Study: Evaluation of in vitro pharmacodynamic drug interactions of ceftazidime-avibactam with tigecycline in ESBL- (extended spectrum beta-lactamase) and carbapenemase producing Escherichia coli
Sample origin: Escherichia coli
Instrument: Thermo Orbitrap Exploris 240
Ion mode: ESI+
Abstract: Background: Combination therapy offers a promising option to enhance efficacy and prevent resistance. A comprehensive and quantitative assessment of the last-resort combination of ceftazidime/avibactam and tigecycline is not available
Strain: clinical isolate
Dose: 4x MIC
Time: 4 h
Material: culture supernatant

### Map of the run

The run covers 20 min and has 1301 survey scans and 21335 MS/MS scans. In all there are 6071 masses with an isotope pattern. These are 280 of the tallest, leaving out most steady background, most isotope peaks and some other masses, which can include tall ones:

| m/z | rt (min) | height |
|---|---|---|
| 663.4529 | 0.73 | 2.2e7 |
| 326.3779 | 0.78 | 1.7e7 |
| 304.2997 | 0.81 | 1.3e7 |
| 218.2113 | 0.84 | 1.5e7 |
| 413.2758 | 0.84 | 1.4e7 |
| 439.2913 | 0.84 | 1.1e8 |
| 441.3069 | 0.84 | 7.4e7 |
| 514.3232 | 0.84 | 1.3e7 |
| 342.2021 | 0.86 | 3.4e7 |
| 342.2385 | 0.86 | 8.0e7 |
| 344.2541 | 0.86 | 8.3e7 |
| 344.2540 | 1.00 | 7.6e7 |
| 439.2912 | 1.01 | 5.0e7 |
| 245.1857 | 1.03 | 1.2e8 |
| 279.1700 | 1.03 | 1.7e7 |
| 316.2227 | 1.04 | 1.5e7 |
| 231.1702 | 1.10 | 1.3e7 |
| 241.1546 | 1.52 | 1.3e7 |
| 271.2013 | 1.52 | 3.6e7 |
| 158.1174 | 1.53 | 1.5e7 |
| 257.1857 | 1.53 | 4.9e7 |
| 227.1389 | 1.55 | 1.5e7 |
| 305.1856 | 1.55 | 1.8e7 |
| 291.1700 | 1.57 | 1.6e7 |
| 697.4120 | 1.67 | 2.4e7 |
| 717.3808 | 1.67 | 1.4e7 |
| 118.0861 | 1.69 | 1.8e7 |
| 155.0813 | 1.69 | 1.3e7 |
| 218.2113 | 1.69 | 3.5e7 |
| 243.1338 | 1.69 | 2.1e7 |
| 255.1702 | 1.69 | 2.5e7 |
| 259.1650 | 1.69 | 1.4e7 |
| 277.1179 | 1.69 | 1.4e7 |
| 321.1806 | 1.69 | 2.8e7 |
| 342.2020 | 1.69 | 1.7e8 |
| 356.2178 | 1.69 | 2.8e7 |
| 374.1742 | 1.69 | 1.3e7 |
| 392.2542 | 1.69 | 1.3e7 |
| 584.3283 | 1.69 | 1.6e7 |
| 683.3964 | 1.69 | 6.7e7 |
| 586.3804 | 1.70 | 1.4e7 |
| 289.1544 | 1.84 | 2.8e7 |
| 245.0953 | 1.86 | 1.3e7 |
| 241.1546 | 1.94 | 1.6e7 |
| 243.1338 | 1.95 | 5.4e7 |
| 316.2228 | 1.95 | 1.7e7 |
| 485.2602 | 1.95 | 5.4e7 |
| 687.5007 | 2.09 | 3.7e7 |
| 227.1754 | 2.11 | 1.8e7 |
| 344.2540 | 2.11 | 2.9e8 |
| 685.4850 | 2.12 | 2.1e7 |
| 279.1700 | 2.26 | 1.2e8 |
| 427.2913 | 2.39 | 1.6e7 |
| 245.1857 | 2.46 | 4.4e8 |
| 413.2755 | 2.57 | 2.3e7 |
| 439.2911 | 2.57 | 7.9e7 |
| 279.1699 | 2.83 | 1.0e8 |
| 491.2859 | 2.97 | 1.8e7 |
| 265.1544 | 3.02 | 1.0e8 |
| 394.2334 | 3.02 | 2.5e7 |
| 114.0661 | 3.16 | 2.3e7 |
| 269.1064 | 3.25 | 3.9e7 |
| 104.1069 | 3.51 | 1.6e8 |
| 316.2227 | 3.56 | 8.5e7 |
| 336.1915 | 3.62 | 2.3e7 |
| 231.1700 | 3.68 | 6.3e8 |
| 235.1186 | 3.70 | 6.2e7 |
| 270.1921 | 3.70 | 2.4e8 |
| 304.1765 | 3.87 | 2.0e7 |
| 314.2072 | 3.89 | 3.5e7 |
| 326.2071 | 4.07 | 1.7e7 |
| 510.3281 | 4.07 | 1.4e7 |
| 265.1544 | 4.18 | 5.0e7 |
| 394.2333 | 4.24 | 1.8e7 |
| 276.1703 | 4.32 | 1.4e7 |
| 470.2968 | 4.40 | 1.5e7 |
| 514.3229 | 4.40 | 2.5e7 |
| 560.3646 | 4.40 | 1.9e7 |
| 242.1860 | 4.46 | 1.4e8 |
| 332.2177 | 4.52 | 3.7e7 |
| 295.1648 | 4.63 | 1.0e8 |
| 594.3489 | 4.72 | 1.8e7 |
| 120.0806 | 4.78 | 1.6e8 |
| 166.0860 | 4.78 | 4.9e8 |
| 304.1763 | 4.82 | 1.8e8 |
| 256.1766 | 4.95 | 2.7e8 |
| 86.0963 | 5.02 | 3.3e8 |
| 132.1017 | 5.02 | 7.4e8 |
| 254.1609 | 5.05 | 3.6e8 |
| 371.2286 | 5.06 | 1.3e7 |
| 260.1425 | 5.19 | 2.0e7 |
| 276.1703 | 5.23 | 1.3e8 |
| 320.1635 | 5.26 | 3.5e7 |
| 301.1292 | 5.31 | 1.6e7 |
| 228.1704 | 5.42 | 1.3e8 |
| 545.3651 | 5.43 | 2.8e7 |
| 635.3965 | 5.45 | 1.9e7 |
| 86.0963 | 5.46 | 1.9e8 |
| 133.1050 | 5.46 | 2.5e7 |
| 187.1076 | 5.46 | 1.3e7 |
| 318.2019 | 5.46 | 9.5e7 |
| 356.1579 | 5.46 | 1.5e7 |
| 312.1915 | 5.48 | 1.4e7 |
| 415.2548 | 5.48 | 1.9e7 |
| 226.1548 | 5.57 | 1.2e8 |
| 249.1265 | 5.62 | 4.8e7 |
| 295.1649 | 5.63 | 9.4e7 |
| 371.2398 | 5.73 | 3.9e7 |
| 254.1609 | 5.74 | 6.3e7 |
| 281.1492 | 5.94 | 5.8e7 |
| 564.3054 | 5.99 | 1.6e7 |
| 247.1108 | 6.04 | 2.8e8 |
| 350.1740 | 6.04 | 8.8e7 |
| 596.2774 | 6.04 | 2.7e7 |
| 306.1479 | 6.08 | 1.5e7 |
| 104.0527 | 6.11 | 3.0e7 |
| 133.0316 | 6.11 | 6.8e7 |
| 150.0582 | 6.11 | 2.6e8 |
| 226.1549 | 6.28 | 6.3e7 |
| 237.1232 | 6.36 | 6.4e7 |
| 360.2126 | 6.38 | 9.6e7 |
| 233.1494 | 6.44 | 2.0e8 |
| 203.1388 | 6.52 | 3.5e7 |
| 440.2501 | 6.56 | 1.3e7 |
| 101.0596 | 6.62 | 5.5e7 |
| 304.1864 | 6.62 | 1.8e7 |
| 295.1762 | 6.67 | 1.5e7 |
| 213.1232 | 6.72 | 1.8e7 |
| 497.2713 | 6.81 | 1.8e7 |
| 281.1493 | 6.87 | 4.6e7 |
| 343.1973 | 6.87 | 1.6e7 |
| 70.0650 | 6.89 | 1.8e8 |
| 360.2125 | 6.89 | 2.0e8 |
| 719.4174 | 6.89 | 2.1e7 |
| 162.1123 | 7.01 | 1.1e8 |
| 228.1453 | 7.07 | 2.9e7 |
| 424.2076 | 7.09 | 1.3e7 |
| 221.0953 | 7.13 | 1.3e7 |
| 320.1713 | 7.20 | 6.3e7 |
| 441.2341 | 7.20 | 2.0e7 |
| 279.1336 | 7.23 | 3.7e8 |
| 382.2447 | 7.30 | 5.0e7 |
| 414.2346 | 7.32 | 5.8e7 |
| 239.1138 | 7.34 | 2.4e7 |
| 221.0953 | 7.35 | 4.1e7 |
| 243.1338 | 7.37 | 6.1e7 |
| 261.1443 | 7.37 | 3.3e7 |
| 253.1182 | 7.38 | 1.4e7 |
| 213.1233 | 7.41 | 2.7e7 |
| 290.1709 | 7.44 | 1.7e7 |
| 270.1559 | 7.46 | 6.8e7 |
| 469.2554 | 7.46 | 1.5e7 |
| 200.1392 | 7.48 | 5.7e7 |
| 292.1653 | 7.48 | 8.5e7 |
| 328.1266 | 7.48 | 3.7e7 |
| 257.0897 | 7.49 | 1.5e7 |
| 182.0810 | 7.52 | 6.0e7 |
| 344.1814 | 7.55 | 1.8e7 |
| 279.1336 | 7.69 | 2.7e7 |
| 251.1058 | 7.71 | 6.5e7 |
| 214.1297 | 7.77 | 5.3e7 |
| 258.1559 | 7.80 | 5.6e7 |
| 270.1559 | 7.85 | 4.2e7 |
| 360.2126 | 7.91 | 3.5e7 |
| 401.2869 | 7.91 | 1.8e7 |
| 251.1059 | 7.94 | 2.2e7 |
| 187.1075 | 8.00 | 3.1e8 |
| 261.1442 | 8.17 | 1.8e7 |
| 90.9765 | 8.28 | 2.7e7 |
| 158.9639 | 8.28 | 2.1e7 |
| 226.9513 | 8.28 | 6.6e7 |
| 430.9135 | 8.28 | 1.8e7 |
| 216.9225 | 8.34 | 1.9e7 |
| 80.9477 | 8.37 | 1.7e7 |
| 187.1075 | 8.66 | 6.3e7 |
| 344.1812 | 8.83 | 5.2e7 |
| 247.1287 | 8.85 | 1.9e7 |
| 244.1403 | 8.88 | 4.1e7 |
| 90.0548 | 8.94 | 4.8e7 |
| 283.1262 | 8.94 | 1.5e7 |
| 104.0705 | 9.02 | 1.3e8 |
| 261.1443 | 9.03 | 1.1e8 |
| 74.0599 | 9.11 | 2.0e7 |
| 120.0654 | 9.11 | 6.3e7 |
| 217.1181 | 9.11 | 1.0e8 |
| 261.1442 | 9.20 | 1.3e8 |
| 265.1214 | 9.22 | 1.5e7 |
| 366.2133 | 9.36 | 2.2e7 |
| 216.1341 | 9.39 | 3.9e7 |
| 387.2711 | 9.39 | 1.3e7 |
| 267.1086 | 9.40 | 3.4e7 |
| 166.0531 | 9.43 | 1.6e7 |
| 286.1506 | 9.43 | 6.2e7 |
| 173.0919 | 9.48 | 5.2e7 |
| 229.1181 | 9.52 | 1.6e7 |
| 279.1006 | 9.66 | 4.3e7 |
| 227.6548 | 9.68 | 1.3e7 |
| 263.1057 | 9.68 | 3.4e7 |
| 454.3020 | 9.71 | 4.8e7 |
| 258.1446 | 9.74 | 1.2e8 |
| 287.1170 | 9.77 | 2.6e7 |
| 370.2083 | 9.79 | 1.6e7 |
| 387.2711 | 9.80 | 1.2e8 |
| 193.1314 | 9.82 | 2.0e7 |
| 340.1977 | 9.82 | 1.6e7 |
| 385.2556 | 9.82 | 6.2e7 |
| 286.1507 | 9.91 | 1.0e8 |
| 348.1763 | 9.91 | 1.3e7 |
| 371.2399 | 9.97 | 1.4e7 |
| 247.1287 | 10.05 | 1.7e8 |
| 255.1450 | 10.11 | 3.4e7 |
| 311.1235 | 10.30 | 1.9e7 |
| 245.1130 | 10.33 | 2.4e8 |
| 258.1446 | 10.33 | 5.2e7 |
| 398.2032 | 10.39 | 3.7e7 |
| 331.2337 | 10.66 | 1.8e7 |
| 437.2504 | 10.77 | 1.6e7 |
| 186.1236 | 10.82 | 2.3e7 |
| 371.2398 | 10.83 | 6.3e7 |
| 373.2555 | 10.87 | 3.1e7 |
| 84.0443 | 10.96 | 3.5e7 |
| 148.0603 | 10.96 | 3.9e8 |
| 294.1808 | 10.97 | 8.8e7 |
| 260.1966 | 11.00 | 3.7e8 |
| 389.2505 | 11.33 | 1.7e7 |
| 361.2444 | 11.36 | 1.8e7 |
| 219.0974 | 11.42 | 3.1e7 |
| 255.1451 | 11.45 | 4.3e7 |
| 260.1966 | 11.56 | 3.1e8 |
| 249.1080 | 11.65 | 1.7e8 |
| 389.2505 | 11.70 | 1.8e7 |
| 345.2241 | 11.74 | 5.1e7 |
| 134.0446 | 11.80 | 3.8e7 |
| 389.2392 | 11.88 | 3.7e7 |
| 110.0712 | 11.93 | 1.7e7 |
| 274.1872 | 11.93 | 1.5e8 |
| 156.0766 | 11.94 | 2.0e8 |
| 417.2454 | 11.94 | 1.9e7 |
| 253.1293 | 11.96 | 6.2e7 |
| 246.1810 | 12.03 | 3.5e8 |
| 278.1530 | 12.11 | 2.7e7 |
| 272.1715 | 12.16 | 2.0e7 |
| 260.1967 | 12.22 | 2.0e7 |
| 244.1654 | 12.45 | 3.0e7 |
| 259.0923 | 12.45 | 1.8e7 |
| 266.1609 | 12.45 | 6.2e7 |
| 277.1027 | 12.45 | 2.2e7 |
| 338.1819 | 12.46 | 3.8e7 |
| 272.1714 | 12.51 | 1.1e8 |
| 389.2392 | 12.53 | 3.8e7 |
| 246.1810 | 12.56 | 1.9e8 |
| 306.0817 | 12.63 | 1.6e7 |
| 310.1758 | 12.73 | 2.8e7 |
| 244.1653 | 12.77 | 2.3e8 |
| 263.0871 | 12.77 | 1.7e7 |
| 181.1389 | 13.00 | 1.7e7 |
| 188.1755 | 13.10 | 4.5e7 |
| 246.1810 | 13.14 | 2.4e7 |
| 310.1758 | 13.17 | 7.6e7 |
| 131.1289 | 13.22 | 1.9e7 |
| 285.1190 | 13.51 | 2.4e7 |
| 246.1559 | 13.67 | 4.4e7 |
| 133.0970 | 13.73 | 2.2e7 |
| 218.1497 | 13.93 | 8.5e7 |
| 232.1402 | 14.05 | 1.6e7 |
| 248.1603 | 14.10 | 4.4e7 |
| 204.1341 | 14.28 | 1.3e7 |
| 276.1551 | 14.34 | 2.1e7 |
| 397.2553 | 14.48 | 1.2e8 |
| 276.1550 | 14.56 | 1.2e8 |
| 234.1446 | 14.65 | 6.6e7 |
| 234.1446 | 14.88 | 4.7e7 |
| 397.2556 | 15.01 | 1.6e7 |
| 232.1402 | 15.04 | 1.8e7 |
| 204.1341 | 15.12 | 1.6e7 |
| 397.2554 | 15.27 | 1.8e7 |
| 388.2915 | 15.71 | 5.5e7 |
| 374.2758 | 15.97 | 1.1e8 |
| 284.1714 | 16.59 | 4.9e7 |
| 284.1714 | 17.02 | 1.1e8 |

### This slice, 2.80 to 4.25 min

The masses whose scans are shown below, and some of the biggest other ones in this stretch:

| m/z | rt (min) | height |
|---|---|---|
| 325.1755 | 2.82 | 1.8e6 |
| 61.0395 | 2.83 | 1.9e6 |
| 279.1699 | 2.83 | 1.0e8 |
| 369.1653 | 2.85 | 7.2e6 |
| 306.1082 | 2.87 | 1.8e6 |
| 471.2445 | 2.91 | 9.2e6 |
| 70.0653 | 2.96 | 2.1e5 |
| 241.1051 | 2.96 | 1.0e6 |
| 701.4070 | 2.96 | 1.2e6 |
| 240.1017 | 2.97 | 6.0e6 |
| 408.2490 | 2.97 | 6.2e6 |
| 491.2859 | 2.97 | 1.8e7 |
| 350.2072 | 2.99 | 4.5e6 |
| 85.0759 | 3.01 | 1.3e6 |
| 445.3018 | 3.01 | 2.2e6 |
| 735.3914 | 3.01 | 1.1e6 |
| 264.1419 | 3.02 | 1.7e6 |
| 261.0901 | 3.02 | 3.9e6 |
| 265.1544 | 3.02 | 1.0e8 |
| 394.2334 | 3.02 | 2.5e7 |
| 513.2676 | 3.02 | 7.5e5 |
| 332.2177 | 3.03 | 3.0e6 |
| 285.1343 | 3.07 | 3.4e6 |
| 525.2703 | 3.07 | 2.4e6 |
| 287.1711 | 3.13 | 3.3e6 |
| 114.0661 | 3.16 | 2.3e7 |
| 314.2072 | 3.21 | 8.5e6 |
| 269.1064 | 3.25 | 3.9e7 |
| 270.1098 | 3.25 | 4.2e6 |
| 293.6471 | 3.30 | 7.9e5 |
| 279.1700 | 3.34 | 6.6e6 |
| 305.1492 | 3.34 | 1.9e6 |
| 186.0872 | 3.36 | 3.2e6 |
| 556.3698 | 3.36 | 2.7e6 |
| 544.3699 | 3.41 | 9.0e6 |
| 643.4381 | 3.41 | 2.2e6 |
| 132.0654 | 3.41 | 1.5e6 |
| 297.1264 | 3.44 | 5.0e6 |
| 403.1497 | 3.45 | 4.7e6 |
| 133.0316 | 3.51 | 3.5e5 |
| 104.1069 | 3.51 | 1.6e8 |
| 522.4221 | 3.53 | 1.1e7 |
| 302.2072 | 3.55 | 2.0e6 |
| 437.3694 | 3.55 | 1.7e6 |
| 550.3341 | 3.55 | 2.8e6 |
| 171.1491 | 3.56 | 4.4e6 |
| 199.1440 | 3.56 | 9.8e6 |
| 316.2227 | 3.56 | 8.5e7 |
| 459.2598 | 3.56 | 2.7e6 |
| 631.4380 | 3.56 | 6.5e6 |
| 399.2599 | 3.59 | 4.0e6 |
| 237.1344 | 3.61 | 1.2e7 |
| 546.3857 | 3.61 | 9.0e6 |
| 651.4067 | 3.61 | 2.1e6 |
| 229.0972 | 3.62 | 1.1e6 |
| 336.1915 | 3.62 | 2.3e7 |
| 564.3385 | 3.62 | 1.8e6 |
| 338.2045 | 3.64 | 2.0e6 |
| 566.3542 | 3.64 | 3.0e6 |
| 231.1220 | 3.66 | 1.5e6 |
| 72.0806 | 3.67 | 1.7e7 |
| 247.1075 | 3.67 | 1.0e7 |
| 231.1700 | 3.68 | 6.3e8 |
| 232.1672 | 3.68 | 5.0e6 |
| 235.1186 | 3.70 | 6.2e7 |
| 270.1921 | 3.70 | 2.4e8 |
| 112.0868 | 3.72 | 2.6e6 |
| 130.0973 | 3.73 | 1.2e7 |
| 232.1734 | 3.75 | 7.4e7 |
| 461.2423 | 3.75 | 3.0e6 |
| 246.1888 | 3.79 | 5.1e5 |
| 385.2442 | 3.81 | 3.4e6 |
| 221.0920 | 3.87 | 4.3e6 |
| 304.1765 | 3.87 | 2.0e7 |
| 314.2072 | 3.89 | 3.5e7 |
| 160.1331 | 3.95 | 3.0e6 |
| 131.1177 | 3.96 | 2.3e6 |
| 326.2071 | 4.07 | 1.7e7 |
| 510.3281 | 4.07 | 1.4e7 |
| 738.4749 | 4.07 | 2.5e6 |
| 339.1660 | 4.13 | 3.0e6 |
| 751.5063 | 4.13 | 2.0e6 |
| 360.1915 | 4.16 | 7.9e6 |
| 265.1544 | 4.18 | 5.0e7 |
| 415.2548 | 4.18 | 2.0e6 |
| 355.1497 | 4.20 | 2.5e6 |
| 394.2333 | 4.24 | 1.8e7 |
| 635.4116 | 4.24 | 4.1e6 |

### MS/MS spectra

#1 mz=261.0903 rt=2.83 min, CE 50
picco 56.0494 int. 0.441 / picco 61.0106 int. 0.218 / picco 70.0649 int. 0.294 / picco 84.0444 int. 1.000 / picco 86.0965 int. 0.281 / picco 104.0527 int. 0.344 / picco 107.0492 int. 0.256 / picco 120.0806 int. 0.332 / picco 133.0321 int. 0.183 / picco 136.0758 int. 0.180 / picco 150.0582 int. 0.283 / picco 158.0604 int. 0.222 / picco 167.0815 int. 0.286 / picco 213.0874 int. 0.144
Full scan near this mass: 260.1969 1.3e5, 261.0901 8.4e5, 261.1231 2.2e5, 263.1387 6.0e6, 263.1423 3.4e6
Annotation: Tentatively PyroGlu-Met, CSCCC(NC(=O)C1CCC(=O)N1)C(=O)O or a related isomer (C10H16N2O4S, [M+H]+). Likely class: Carboxylic acids and derivatives.
Peaks: 56.0494 = C3H6N+ | 61.0106 = C2H5S+ | 70.0649 = C4H8N+ (loss of C6H9NO4S) | 84.0444 = C4H6NO+ (loss of C6H11NO3S) | 86.0965 = C5H12N+ (loss of C5H5NO4S) | 104.0527 = C4H10NS+ (loss of C6H7NO4) | 107.0492 = C7H7O+ (loss of C3H10N2O3S) | 120.0806 = C8H10N+ (loss of C2H7NO4S) | 133.0321 = C5H9O2S+ (loss of C5H8N2O2) | 136.0758 = C8H10NO+ (loss of C2H7NO3S) | 150.0582 = C5H12NO2S+ (loss of C5H5NO2) | 158.0604 = C10H8NO+ | 167.0815 = C8H11N2O2+ (loss of C2H6O2S) | 213.0874 = C9H13N2O4+ (loss of CH4S)
Ranked candidates for C10H16N2O4S [M+H]+: PyroGlu-Met, CSCCC(NC(=O)C1CCC(=O)N1)C(=O)O (0.24) | something else (0.76)

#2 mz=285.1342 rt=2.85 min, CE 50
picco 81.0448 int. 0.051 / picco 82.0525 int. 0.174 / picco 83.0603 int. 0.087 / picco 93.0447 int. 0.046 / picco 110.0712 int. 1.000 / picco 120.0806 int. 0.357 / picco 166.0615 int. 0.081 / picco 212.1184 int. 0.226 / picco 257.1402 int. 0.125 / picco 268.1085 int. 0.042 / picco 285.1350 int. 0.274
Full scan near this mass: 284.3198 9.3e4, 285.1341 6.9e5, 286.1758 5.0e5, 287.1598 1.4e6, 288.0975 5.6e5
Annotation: [M+H]+ of C15H16N4O2; probably CYCLO(-HIS-PHE), O=C1NC(Cc2cnc[nH]2)C(=O)NC1Cc1ccccc1 or a near isomer. Likely class: Carboxylic acids and derivatives.
Peaks: 81.0448 = C4H5N2+ | 83.0603 = C4H7N2+ | 93.0447 = C5H5N2+ (loss of C10H12N2O2) | 110.0712 = C5H8N3+ (loss of C10H9NO2) | 120.0806 = C8H10N+ (loss of C7H7N3O2) | 166.0615 = C7H8N3O2+ (loss of C8H9N) | 212.1184 = C13H14N3+ (loss of C2H3NO2) | 257.1402 = C14H17N4O+ (loss of CO) | 268.1085 = C15H14N3O2+ (loss of NH3) | 285.1350 = C15H17N4O2+ precursor

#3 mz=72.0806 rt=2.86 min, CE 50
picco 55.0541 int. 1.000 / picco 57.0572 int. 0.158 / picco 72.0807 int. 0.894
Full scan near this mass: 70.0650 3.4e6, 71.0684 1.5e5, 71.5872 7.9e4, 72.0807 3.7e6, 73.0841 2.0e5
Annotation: The ion is C4H10N+. Possibly formed in the source.
Peaks: 55.0541 = C4H7+ (loss of NH3) | 72.0807 = C4H10N+ precursor

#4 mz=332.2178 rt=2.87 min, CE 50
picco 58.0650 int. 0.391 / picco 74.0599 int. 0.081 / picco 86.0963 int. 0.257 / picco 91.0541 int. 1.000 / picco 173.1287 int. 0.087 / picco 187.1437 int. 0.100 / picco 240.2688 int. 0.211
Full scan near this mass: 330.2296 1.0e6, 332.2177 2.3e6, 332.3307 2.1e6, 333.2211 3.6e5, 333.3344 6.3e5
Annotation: Likely formula C15H29N3O5 ([M+H]+, ion C15H30N3O5+). This scan alone may not settle the call.
Peaks: 58.0650 = C3H8N+ | 74.0599 = C3H8NO+ | 86.0963 = C5H12N+ | 91.0541 = C7H7+ | 173.1287 = C8H17N2O2+ (loss of C7H13NO3) | 187.1437 = C9H19N2O2+ (loss of C6H11NO3)
Ranked candidates for C15H29N3O5 [M+H]+: Ile-Thr-Val, CCC(C)C(N)C(=O)NC(C(=O)NC(C(=O)O)C(C)C)C(C)O (0.45) | Leu-Thr-Val, CC(C)CC(N)C(=O)NC(C(=O)NC(C(=O)O)C(C)C)C(C)O (0.07) | something else (0.48)

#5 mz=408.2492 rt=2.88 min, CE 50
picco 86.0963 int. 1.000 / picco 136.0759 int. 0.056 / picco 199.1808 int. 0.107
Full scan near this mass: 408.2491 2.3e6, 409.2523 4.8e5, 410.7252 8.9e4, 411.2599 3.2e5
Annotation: Likely formula C21H33N3O5 ([M+H]+, ion C21H34N3O5+). Likely class: Polypeptides.
Peaks: 86.0963 = C5H12N+ | 136.0759 = C8H10NO+ | 199.1808 = C11H23N2O+
Ranked candidates for C21H33N3O5 [M+H]+: Leu-Leu-Tyr, CC(C)CC(N)C(=O)NC(CC(C)C)C(=O)NC(Cc1ccc(O)cc1)C(=O)O (0.16) | Ile-Leu-Tyr, CCC(C)C(N)C(=O)NC(CC(C)C)C(=O)NC(Cc1ccc(O)cc1)C(=O)O (0.09) | Leu-Ile-Tyr, CCC(C)C(NC(=O)C(N)CC(C)C)C(=O)NC(Cc1ccc(O)cc1)C(=O)O (0.06) | Ile-Ile-Tyr, CCC(C)C(N)C(=O)NC(C(=O)NC(Cc1ccc(O)cc1)C(=O)O)C(C)CC (0.04) | something else (0.65)

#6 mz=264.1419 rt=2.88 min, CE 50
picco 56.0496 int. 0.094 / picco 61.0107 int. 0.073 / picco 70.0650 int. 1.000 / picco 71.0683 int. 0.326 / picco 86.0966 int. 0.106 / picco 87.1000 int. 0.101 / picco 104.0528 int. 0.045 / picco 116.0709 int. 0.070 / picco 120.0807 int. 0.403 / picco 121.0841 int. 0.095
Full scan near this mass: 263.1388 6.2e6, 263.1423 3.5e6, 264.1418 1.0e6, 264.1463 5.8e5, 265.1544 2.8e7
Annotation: Tentatively Prolylyphenylalanine, O=C(O)C(Cc1ccccc1)NC(=O)C1CCCN1 or a related isomer (C14H18N2O3, [M+H]+). Likely class: Carboxylic acids and derivatives. What was isolated is the M+1 isotope of that ion.

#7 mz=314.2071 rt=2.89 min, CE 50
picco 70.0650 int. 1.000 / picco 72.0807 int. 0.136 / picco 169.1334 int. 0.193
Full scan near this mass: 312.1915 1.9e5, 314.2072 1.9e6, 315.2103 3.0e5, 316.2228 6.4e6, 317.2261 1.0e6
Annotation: Tentatively Pro-Val-Val, CC(C)C(NC(=O)C(NC(=O)C1CCCN1)C(C)C)C(=O)O or a related isomer (C15H27N3O4, [M+H]+).
Peaks: 70.0650 = C4H8N+ | 72.0807 = C4H10N+ | 169.1334 = C9H17N2O+ (loss of C6H11NO3)

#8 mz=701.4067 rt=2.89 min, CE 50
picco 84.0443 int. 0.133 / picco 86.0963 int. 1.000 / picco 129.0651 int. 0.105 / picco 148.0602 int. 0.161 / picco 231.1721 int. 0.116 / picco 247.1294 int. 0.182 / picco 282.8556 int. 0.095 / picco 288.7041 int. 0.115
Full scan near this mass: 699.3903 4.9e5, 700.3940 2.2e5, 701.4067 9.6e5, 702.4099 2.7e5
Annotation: Best ion formula, uncertain: C32H57N6O11+.
Peaks: 84.0443 = C4H6NO+ | 86.0963 = C5H12N+ | 129.0651 = C5H9N2O2+ | 148.0602 = C5H10NO4+ | 231.1721 = C14H21N3+•

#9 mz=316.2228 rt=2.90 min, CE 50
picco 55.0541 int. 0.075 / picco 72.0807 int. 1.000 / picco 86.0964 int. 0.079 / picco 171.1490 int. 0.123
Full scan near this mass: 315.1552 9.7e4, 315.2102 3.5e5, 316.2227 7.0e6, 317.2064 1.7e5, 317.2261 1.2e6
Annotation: [M+H]+ of C15H29N3O4; probably CC(C)C(N)C(=O)NC(C(=O)NC(C(=O)O)C(C)C)C(C)C or a near isomer. Likely class: Polypeptides.
Peaks: 55.0541 = C4H7+ | 72.0807 = C4H10N+ | 86.0964 = C5H12N+ | 171.1490 = C9H19N2O+ (loss of C6H11NO3)

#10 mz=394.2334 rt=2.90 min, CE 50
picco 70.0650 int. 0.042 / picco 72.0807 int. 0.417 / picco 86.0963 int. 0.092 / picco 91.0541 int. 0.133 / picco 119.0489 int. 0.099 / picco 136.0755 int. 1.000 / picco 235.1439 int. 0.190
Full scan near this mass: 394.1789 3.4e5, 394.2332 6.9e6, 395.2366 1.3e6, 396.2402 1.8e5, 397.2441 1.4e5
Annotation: Tentatively Tyr-Val-Leu, CC(C)CC(NC(=O)C(NC(=O)C(N)Cc1ccc(O)cc1)C(C)C)C(=O)O or a related isomer (C20H31N3O5, [M+H]+).
Peaks: 70.0650 = C4H8N+ | 72.0807 = C4H10N+ | 86.0963 = C5H12N+ | 91.0541 = C7H7+ | 119.0489 = C8H7O+ | 136.0755 = C8H10NO+ | 235.1439 = C13H19N2O2+ (loss of C7H13NO3)
Ranked candidates for C20H31N3O5 [M+H]+: Tyr-Val-Leu, CC(C)CC(NC(=O)C(NC(=O)C(N)Cc1ccc(O)cc1)C(C)C)C(=O)O (0.25) | Tyr-Val-Ile, CCC(C)C(NC(=O)C(NC(=O)C(N)Cc1ccc(O)cc1)C(C)C)C(=O)O (0.07) | something else (0.68)

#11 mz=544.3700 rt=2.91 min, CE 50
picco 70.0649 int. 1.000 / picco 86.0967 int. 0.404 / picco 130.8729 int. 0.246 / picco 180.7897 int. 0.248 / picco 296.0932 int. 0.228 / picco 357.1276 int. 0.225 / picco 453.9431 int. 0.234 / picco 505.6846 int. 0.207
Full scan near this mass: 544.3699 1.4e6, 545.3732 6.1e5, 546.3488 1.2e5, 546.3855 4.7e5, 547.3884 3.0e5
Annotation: By mass alone: 86.0967 C5H12N+, 70.0649 C4H8N+.

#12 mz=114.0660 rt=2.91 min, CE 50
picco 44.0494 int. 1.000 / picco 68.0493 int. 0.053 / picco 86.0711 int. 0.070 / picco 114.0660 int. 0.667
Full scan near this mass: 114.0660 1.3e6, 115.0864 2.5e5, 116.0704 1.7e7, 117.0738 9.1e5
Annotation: [M+H]+ of C4H7N3O, probably Creatinine, CN1CC(=O)NC1=N.
Peaks: 44.0494 = C2H6N+ (loss of C2H2N2O) | 86.0711 = C3H8N3+ (loss of CO) | 114.0660 = C4H8N3O+ precursor
Ranked candidates for C4H7N3O [M+H]+: Creatinine, CN1CC(=O)NC1=N (0.70) | something else (0.30)

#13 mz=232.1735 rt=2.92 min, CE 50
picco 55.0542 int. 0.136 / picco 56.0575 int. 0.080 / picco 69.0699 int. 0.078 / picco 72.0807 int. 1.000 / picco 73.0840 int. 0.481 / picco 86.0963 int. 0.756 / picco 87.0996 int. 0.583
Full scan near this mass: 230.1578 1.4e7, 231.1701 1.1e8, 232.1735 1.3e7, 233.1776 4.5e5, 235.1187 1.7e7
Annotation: Tentatively ValylIsoleucine, CCC(C)C(NC(=O)C(N)C(C)C)C(=O)O or a related isomer (C11H22N2O3, [M+H]+). Likely class: Carboxylic acids and derivatives. What was isolated is the M+1 isotope of that ion.

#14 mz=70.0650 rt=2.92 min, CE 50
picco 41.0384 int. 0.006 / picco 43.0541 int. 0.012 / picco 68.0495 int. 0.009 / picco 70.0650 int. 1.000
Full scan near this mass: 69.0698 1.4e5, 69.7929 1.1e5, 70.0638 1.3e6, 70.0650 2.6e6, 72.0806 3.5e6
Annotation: Appears at about the same time as scan 1, which has this ion among its fragments, so it may be a piece formed before the scan. Going by this scan only: The ion is C4H8N+. Possibly formed in the source.
Peaks: 41.0384 = C3H5+ (loss of CH3N) | 43.0541 = C3H7+ (loss of HCN) | 70.0650 = C4H8N+ precursor

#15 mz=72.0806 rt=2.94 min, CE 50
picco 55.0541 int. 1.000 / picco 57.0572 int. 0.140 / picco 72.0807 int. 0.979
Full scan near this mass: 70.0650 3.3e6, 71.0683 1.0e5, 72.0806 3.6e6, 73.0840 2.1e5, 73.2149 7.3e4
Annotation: The ion is C4H10N+.
Peaks: 55.0541 = C4H7+ (loss of NH3) | 72.0807 = C4H10N+ precursor

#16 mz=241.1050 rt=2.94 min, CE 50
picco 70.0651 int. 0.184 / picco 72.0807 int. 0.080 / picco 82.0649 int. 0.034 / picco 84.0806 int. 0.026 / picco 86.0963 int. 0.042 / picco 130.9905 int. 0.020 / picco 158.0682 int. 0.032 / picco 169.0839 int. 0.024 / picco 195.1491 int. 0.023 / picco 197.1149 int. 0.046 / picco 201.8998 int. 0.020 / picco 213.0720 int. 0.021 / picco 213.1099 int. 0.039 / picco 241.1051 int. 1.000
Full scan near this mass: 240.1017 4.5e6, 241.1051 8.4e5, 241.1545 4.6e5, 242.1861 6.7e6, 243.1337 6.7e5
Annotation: Best ion formula, uncertain: C15H14NO2+. What was isolated is the M+1 isotope of that ion.

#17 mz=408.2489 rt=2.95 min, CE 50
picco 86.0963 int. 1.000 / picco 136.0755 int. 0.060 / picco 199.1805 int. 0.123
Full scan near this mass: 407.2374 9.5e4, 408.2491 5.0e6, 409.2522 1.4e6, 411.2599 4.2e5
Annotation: Likely formula C21H33N3O5 ([M+H]+, ion C21H34N3O5+). Likely class: Polypeptides.
Peaks: 86.0963 = C5H12N+ | 136.0755 = C8H10NO+ | 199.1805 = C11H23N2O+
Ranked candidates for C21H33N3O5 [M+H]+: Leu-Leu-Tyr, CC(C)CC(N)C(=O)NC(CC(C)C)C(=O)NC(Cc1ccc(O)cc1)C(=O)O (0.16) | Ile-Leu-Tyr, CCC(C)C(N)C(=O)NC(CC(C)C)C(=O)NC(Cc1ccc(O)cc1)C(=O)O (0.09) | Leu-Ile-Tyr, CCC(C)C(NC(=O)C(N)CC(C)C)C(=O)NC(Cc1ccc(O)cc1)C(=O)O (0.06) | Ile-Ile-Tyr, CCC(C)C(N)C(=O)NC(C(=O)NC(Cc1ccc(O)cc1)C(=O)O)C(C)CC (0.04) | something else (0.65)

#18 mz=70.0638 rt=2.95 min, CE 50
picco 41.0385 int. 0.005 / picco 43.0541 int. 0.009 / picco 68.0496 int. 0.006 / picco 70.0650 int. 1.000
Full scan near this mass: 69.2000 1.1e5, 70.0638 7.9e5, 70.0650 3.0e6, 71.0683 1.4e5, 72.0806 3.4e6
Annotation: Comes out with scan 1, whose fragments include this mass, so it may be a piece formed before the scan. From this scan alone: Best ion formula, uncertain: C4H8N+.
Peaks: 41.0385 = C3H5+ (loss of CH3N) | 43.0541 = C3H7+ (loss of HCN) | 70.0650 = C4H8N+ precursor

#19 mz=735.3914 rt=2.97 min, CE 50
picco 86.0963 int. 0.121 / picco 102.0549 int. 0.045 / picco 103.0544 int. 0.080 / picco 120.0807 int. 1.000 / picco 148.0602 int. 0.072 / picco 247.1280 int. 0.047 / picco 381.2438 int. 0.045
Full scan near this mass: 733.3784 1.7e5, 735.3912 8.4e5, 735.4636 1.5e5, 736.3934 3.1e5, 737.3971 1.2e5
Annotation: Best ion formula, uncertain: C35H55N6O11+.
Peaks: 86.0963 = C5H12N+ | 102.0549 = C4H8NO2+ | 103.0544 = C8H7+ | 120.0807 = C8H10N+ | 148.0602 = C5H10NO4+ | 247.1280 = C10H19N2O5+

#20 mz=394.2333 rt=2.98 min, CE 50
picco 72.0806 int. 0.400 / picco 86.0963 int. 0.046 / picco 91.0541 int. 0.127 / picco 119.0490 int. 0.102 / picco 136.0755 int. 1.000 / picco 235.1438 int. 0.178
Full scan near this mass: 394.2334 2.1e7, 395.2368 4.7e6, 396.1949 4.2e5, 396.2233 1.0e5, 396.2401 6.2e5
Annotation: Tentatively Tyr-Val-Leu, CC(C)CC(NC(=O)C(NC(=O)C(N)Cc1ccc(O)cc1)C(C)C)C(=O)O or a related isomer (C20H31N3O5, [M+H]+).
Peaks: 72.0806 = C4H10N+ | 86.0963 = C5H12N+ | 91.0541 = C7H7+ | 119.0490 = C8H7O+ | 136.0755 = C8H10NO+ | 235.1438 = C13H19N2O2+ (loss of C7H13NO3)
Ranked candidates for C20H31N3O5 [M+H]+: Tyr-Val-Leu, CC(C)CC(NC(=O)C(NC(=O)C(N)Cc1ccc(O)cc1)C(C)C)C(=O)O (0.25) | Tyr-Val-Ile, CCC(C)C(NC(=O)C(NC(=O)C(N)Cc1ccc(O)cc1)C(C)C)C(=O)O (0.07) | something else (0.68)

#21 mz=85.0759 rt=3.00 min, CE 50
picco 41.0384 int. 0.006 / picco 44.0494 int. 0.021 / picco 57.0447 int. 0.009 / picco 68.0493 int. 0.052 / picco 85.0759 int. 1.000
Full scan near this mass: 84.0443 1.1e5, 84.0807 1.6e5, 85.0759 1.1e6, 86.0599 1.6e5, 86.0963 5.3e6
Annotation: The ion is C4H9N2+.
Peaks: 41.0384 = C3H5+ (loss of CH4N2) | 44.0494 = C2H6N+ (loss of C2H3N) | 57.0447 = C2H5N2+ (loss of C2H4) | 68.0493 = C4H6N+ (loss of NH3) | 85.0759 = C4H9N2+ precursor

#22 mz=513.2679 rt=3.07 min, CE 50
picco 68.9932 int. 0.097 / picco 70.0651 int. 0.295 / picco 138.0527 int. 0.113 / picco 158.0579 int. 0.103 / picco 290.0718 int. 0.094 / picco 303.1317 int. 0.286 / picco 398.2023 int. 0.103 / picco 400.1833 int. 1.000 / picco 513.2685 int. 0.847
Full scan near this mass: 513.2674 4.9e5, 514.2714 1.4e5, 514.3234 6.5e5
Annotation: Likely formula C25H38N4O6 ([M+Na]+, ion C25H38N4NaO6+).
Peaks: 70.0651 = C4H8N+ | 138.0527 = C5H9NNaO2+ | 158.0579 = C8H9NNaO+ | 303.1317 = C14H20N2NaO4+ | 400.1833 = C19H27N3NaO5+ (loss of C6H11NO) | 513.2685 = C25H38N4NaO6+ precursor

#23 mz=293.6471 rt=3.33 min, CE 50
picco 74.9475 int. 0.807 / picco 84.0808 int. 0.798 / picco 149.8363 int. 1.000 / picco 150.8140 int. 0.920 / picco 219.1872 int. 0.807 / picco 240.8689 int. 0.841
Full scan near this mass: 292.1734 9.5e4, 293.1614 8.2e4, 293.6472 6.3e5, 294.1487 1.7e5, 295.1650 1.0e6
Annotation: Likely inorganic or metal-containing ion.

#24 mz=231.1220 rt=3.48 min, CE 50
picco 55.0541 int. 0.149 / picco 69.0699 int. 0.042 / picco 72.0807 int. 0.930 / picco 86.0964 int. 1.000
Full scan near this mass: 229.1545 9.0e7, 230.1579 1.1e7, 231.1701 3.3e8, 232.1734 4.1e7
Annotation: By mass alone: 86.0964 C5H12N+, 72.0807 C4H10N+, 55.0541 C4H7+. The spectrum may be mixed.

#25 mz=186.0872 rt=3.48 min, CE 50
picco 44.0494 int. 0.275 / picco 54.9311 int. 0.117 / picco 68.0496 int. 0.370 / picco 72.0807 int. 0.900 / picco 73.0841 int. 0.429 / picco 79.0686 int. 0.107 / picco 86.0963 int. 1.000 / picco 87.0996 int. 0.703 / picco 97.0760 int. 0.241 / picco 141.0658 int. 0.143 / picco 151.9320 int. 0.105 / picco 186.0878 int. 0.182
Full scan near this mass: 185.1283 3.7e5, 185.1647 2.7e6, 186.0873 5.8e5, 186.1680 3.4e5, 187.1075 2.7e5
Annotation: Best ion formula, uncertain: C7H12N3O3+.
Peaks: 44.0494 = C2H6N+ (loss of C5H6N2O3) | 68.0496 = C4H6N+ (loss of C3H6N2O3) | 72.0807 = C4H10N+ (loss of C3H2N2O3) | 86.0963 = C5H12N+ (loss of C2N2O3) | 97.0760 = C5H9N2+ (loss of C2H3NO3) | 141.0658 = C6H9N2O2+ (loss of CH3NO) | 186.0878 = C7H12N3O3+ precursor

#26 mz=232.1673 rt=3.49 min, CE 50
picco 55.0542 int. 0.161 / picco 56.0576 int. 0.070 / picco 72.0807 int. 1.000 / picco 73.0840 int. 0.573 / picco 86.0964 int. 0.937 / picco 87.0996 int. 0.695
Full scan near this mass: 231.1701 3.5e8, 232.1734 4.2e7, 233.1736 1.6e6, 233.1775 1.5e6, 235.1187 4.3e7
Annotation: By mass alone: 86.0964 C5H12N+, 72.0807 C4H10N+, 55.0542 C4H7+. The spectrum may be mixed.

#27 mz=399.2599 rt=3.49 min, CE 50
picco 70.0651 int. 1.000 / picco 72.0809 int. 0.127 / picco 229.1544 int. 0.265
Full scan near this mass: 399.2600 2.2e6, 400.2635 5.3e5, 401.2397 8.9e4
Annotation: Tentatively CCC(C)C(NC(=O)C1CCCN1C(=O)C(NC(=O)C(C)N)C(C)C)C(=O)O or a related isomer (C19H34N4O5, [M+H]+).
Peaks: 70.0651 = C4H8N+ | 72.0809 = C4H10N+ | 229.1544 = C11H21N2O3+ (loss of C8H14N2O2)
Ranked candidates for C19H34N4O5 [M+H]+: CCC(C)C(NC(=O)C1CCCN1C(=O)C(NC(=O)C(C)N)C(C)C)C(=O)O (0.30) | CC(C)CC(NC(=O)C1CCCN1C(=O)C(NC(=O)C(C)N)C(C)C)C(=O)O (in silico) (0.03) | something else (0.67)

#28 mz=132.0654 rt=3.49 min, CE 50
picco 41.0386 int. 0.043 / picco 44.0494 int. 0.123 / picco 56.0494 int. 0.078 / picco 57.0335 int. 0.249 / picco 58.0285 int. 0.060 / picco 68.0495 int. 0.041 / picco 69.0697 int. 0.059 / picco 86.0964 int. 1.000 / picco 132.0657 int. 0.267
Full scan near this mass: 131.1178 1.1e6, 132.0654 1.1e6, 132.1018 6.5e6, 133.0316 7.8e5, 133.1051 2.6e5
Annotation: The ion is C5H10NO3+. Some main peaks are unassigned, so the spectrum may be mixed. The spectrum may be mixed.

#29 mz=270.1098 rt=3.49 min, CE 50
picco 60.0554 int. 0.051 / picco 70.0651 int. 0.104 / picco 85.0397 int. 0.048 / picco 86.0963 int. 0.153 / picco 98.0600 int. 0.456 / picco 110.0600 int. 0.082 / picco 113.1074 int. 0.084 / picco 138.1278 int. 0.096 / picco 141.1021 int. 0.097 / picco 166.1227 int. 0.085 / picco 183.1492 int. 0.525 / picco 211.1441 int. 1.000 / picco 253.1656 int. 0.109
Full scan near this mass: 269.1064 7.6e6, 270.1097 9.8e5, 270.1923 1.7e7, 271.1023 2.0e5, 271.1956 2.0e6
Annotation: The ion is C11H17N4O2S+. What was isolated is the M+1 isotope of that ion. The spectrum may be mixed.

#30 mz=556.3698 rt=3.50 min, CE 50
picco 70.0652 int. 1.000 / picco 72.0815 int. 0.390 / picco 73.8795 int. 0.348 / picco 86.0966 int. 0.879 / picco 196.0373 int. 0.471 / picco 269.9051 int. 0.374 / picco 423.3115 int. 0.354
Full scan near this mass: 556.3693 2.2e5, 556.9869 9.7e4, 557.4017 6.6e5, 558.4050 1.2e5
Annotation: Best ion formula, uncertain: C27H50N5O7+. This scan alone may not settle the call.
Peaks: 70.0652 = C4H8N+ | 72.0815 = C4H10N+ | 86.0966 = C5H12N+ | 423.3115 = C26H39N4O+

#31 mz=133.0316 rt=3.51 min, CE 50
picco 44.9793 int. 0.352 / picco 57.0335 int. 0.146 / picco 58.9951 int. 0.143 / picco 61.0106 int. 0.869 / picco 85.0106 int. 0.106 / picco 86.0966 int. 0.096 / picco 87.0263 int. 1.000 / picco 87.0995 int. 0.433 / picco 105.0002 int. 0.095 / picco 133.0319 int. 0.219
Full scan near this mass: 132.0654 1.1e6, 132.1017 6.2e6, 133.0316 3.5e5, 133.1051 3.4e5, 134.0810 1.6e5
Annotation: Likely formula C5H8O2S ([M+H]+, ion C5H9O2S+).
Peaks: 44.9793 = CHS+ (loss of C4H8O2) | 57.0335 = C3H5O+ (loss of C2H4OS) | 58.9951 = C2H3S+ (loss of C3H6O2) | 61.0106 = C2H5S+ (loss of C3H4O2) | 85.0106 = C4H5S+ (loss of CH4O2) | 87.0263 = C4H7S+ (loss of CH2O2) | 105.0002 = C3H5O2S+ (loss of C2H4) | 133.0319 = C5H9O2S+ precursor
Ranked candidates for C5H8O2S [M+H]+: 3-methylsulfanyloxolan-2-one, CSC1CCOC1=O (0.19) | something else (0.81)

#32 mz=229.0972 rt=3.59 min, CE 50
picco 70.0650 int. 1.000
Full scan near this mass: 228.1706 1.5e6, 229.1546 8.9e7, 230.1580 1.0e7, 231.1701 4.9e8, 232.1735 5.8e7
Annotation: The ion is C13H13N2O2+. Another ion of the same compound would help confirm this.
Peaks: 70.0650 = C4H8N+ (loss of C9H5NO2)

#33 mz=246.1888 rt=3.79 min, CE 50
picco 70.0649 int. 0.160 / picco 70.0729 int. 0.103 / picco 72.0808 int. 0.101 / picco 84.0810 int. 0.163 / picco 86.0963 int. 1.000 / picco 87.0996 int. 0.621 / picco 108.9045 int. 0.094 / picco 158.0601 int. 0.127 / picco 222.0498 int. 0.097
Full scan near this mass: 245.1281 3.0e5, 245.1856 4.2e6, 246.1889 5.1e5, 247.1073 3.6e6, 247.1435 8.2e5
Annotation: Tentatively H-Leu-Ile-OH, CCC(C)C(NC(=O)C(N)CC(C)C)C(=O)O or a related isomer (C12H24N2O3, [M+H]+). Likely class: Carboxylic acids and derivatives. What was isolated is the M+1 isotope of that ion.

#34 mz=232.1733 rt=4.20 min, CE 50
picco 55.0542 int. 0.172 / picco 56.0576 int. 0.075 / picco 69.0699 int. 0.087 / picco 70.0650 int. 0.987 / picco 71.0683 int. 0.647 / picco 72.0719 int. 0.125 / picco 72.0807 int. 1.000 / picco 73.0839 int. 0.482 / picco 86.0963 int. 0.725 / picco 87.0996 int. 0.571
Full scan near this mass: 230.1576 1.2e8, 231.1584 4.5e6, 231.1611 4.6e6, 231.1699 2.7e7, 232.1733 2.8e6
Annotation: Tentatively ValylIsoleucine, CCC(C)C(NC(=O)C(N)C(C)C)C(=O)O or a related isomer (C11H22N2O3, [M+H]+). Likely class: Carboxylic acids and derivatives. What was isolated is the M+1 isotope of that ion.

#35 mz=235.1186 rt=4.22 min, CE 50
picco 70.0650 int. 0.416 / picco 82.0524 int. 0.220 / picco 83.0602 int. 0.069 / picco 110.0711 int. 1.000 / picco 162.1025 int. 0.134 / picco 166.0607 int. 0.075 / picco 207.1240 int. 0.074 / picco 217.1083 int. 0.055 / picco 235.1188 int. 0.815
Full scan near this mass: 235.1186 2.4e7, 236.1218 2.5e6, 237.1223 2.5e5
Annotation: C11H14N4O2, seen as [M+H]+. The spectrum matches Cyclo(his-pro), O=C1NC(Cc2cnc[nH]2)C(=O)N2CCCC12 (MSI level 2). Compound class: Organic acids and derivatives / Carboxylic acids and derivatives.
Peaks: 70.0650 = C4H8N+ (loss of C7H7N3O2) | 83.0602 = C4H7N2+ (loss of C7H8N2O2) | 110.0711 = C5H8N3+ (loss of C6H7NO2) | 162.1025 = C9H12N3+ (loss of C2H3NO2) | 166.0607 = C7H8N3O2+ (loss of C4H7N) | 207.1240 = C10H15N4O+ (loss of CO) | 217.1083 = C11H13N4O+ (loss of H2O) | 235.1188 = C11H15N4O2+ precursor

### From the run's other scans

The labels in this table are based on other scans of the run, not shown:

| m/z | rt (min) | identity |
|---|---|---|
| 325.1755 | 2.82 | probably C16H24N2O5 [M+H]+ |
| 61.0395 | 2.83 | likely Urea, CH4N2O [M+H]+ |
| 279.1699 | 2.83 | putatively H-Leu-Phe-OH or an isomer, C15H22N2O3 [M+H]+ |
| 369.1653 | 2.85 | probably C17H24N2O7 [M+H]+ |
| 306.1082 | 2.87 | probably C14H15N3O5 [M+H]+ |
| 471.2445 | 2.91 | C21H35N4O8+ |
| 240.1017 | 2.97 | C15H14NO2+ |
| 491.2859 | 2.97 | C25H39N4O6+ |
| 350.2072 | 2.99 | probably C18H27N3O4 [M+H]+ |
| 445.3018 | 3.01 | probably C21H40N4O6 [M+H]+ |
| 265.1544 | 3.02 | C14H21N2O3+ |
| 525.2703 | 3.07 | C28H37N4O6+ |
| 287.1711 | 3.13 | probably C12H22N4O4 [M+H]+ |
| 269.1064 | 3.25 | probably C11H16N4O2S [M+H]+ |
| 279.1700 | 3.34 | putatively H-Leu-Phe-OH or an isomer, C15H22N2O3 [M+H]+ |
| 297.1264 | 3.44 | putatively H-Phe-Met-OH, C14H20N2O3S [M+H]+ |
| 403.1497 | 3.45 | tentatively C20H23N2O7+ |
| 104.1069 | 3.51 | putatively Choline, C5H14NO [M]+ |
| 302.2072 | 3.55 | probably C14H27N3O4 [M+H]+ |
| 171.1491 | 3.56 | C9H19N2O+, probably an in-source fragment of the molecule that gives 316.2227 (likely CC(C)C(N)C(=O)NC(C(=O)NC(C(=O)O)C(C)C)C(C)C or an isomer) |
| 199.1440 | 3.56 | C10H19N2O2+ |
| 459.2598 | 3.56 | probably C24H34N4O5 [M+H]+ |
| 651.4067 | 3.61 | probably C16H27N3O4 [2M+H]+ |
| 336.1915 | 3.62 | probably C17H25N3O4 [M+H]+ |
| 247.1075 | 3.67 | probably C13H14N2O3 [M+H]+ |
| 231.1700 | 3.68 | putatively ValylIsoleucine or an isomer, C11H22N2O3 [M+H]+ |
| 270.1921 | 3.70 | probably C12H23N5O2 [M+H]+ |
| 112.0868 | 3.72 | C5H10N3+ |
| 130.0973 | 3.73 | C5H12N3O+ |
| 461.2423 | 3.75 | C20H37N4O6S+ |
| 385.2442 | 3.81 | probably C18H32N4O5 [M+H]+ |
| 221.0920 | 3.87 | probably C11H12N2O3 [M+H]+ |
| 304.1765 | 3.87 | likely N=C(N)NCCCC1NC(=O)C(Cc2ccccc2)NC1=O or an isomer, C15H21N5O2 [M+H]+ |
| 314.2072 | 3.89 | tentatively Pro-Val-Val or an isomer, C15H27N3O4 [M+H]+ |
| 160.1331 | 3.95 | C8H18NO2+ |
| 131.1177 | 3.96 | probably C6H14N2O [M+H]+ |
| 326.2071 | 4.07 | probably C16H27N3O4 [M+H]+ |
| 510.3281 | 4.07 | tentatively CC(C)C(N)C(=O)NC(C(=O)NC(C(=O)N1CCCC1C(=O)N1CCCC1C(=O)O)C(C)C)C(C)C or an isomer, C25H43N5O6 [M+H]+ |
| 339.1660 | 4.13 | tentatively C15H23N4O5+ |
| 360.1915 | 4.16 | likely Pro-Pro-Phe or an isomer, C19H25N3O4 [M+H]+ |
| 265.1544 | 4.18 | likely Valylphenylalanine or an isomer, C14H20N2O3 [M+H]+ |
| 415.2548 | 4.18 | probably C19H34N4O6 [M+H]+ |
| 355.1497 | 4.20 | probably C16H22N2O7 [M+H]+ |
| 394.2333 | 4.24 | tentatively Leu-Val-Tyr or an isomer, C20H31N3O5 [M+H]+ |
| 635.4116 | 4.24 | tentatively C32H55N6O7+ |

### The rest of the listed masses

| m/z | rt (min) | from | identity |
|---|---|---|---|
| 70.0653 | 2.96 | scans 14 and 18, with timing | C4H8N+, probably an in-source fragment of the molecule that gives 261.0901 (tentatively PyroGlu-Met or an isomer) |
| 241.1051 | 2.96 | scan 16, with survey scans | probably an isotope peak of 240.1017 |
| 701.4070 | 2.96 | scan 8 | tentatively C32H57N6O11+ |
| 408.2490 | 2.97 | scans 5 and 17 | probably C21H33N3O5 [M+H]+ |
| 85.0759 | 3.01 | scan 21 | C4H9N2+ |
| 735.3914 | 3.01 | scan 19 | tentatively C35H55N6O11+ |
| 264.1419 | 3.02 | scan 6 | perhaps an isotope peak of C14H19N2O3+ |
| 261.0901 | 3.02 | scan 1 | tentatively PyroGlu-Met or an isomer, C10H16N2O4S [M+H]+ |
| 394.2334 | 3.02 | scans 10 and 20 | tentatively Tyr-Val-Leu or an isomer, C20H31N3O5 [M+H]+ |
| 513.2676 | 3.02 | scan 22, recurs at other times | probably C25H38N4O6 [M+Na]+ (perhaps background, or a peak's tail) |
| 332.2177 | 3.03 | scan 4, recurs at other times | probably C15H29N3O5 [M+H]+ (perhaps background, or a peak's tail) |
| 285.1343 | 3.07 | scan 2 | likely CYCLO(-HIS-PHE) or an isomer, C15H16N4O2 [M+H]+ |
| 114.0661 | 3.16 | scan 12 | likely Creatinine, C4H7N3O [M+H]+ |
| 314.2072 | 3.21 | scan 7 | tentatively Pro-Val-Val or an isomer, C15H27N3O4 [M+H]+ |
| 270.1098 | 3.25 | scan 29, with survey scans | probably an isotope peak of 269.1064 |
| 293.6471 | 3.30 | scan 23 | probably an inorganic or metal-containing ion |
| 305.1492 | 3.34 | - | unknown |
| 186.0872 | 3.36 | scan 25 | tentatively C7H12N3O3+ |
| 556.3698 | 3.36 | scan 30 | tentatively C27H50N5O7+ |
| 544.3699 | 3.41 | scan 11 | unknown |
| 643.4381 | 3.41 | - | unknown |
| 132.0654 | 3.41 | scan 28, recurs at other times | probably C5H10NO3+ (the spectrum may be mixed) (perhaps background, or a peak's tail) |
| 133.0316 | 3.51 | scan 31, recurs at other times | probably C5H8O2S [M+H]+ (perhaps background, or a peak's tail) |
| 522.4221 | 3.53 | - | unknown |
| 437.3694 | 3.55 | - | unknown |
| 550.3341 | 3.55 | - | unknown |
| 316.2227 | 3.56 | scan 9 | likely CC(C)C(N)C(=O)NC(C(=O)NC(C(=O)O)C(C)C)C(C)C or an isomer, C15H29N3O4 [M+H]+ |
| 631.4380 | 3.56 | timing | probably [2M+H]+ of the molecule that gives 316.2227 (likely CC(C)C(N)C(=O)NC(C(=O)NC(C(=O)O)C(C)C)C(C)C or an isomer) |
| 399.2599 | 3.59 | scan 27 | tentatively CCC(C)C(NC(=O)C1CCCN1C(=O)C(NC(=O)C(C)N)C(C)C)C(=O)O or an isomer, C19H34N4O5 [M+H]+ |
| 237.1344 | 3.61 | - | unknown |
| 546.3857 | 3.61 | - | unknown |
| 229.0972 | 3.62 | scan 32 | probably C13H13N2O2+ |
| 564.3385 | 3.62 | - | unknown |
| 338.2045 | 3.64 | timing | probably [M+Na]+ of the molecule that gives 316.2227 (likely CC(C)C(N)C(=O)NC(C(=O)NC(C(=O)O)C(C)C)C(C)C or an isomer) |
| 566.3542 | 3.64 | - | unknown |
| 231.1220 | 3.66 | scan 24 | unknown |
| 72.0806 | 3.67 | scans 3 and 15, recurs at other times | C4H10N+ (perhaps background, or a peak's tail) |
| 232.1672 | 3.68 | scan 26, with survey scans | probably an isotope peak of 231.1700 |
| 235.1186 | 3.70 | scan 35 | putatively Cyclo(his-pro), C11H14N4O2 [M+H]+ |
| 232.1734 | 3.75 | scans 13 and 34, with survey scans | probably an isotope peak of 231.1700 |
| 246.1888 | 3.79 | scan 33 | perhaps an isotope peak of C12H25N2O3+ |
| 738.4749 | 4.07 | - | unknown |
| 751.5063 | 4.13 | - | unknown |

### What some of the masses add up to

- At 3.02 min, 2 masses probably come from one molecule, tentatively PyroGlu-Met or an isomer (C10H16N2O4S): 261.0901 [M+H]+ and 70.0653 fragment.
- At 3.56 min, 4 masses probably come from one molecule, likely CC(C)C(N)C(=O)NC(C(=O)NC(C(=O)O)C(C)C)C(C)C or an isomer (C15H29N3O4): 316.2227 [M+H]+, 338.2045 [M+Na]+, 631.4380 [2M+H]+ and 171.1491 fragment.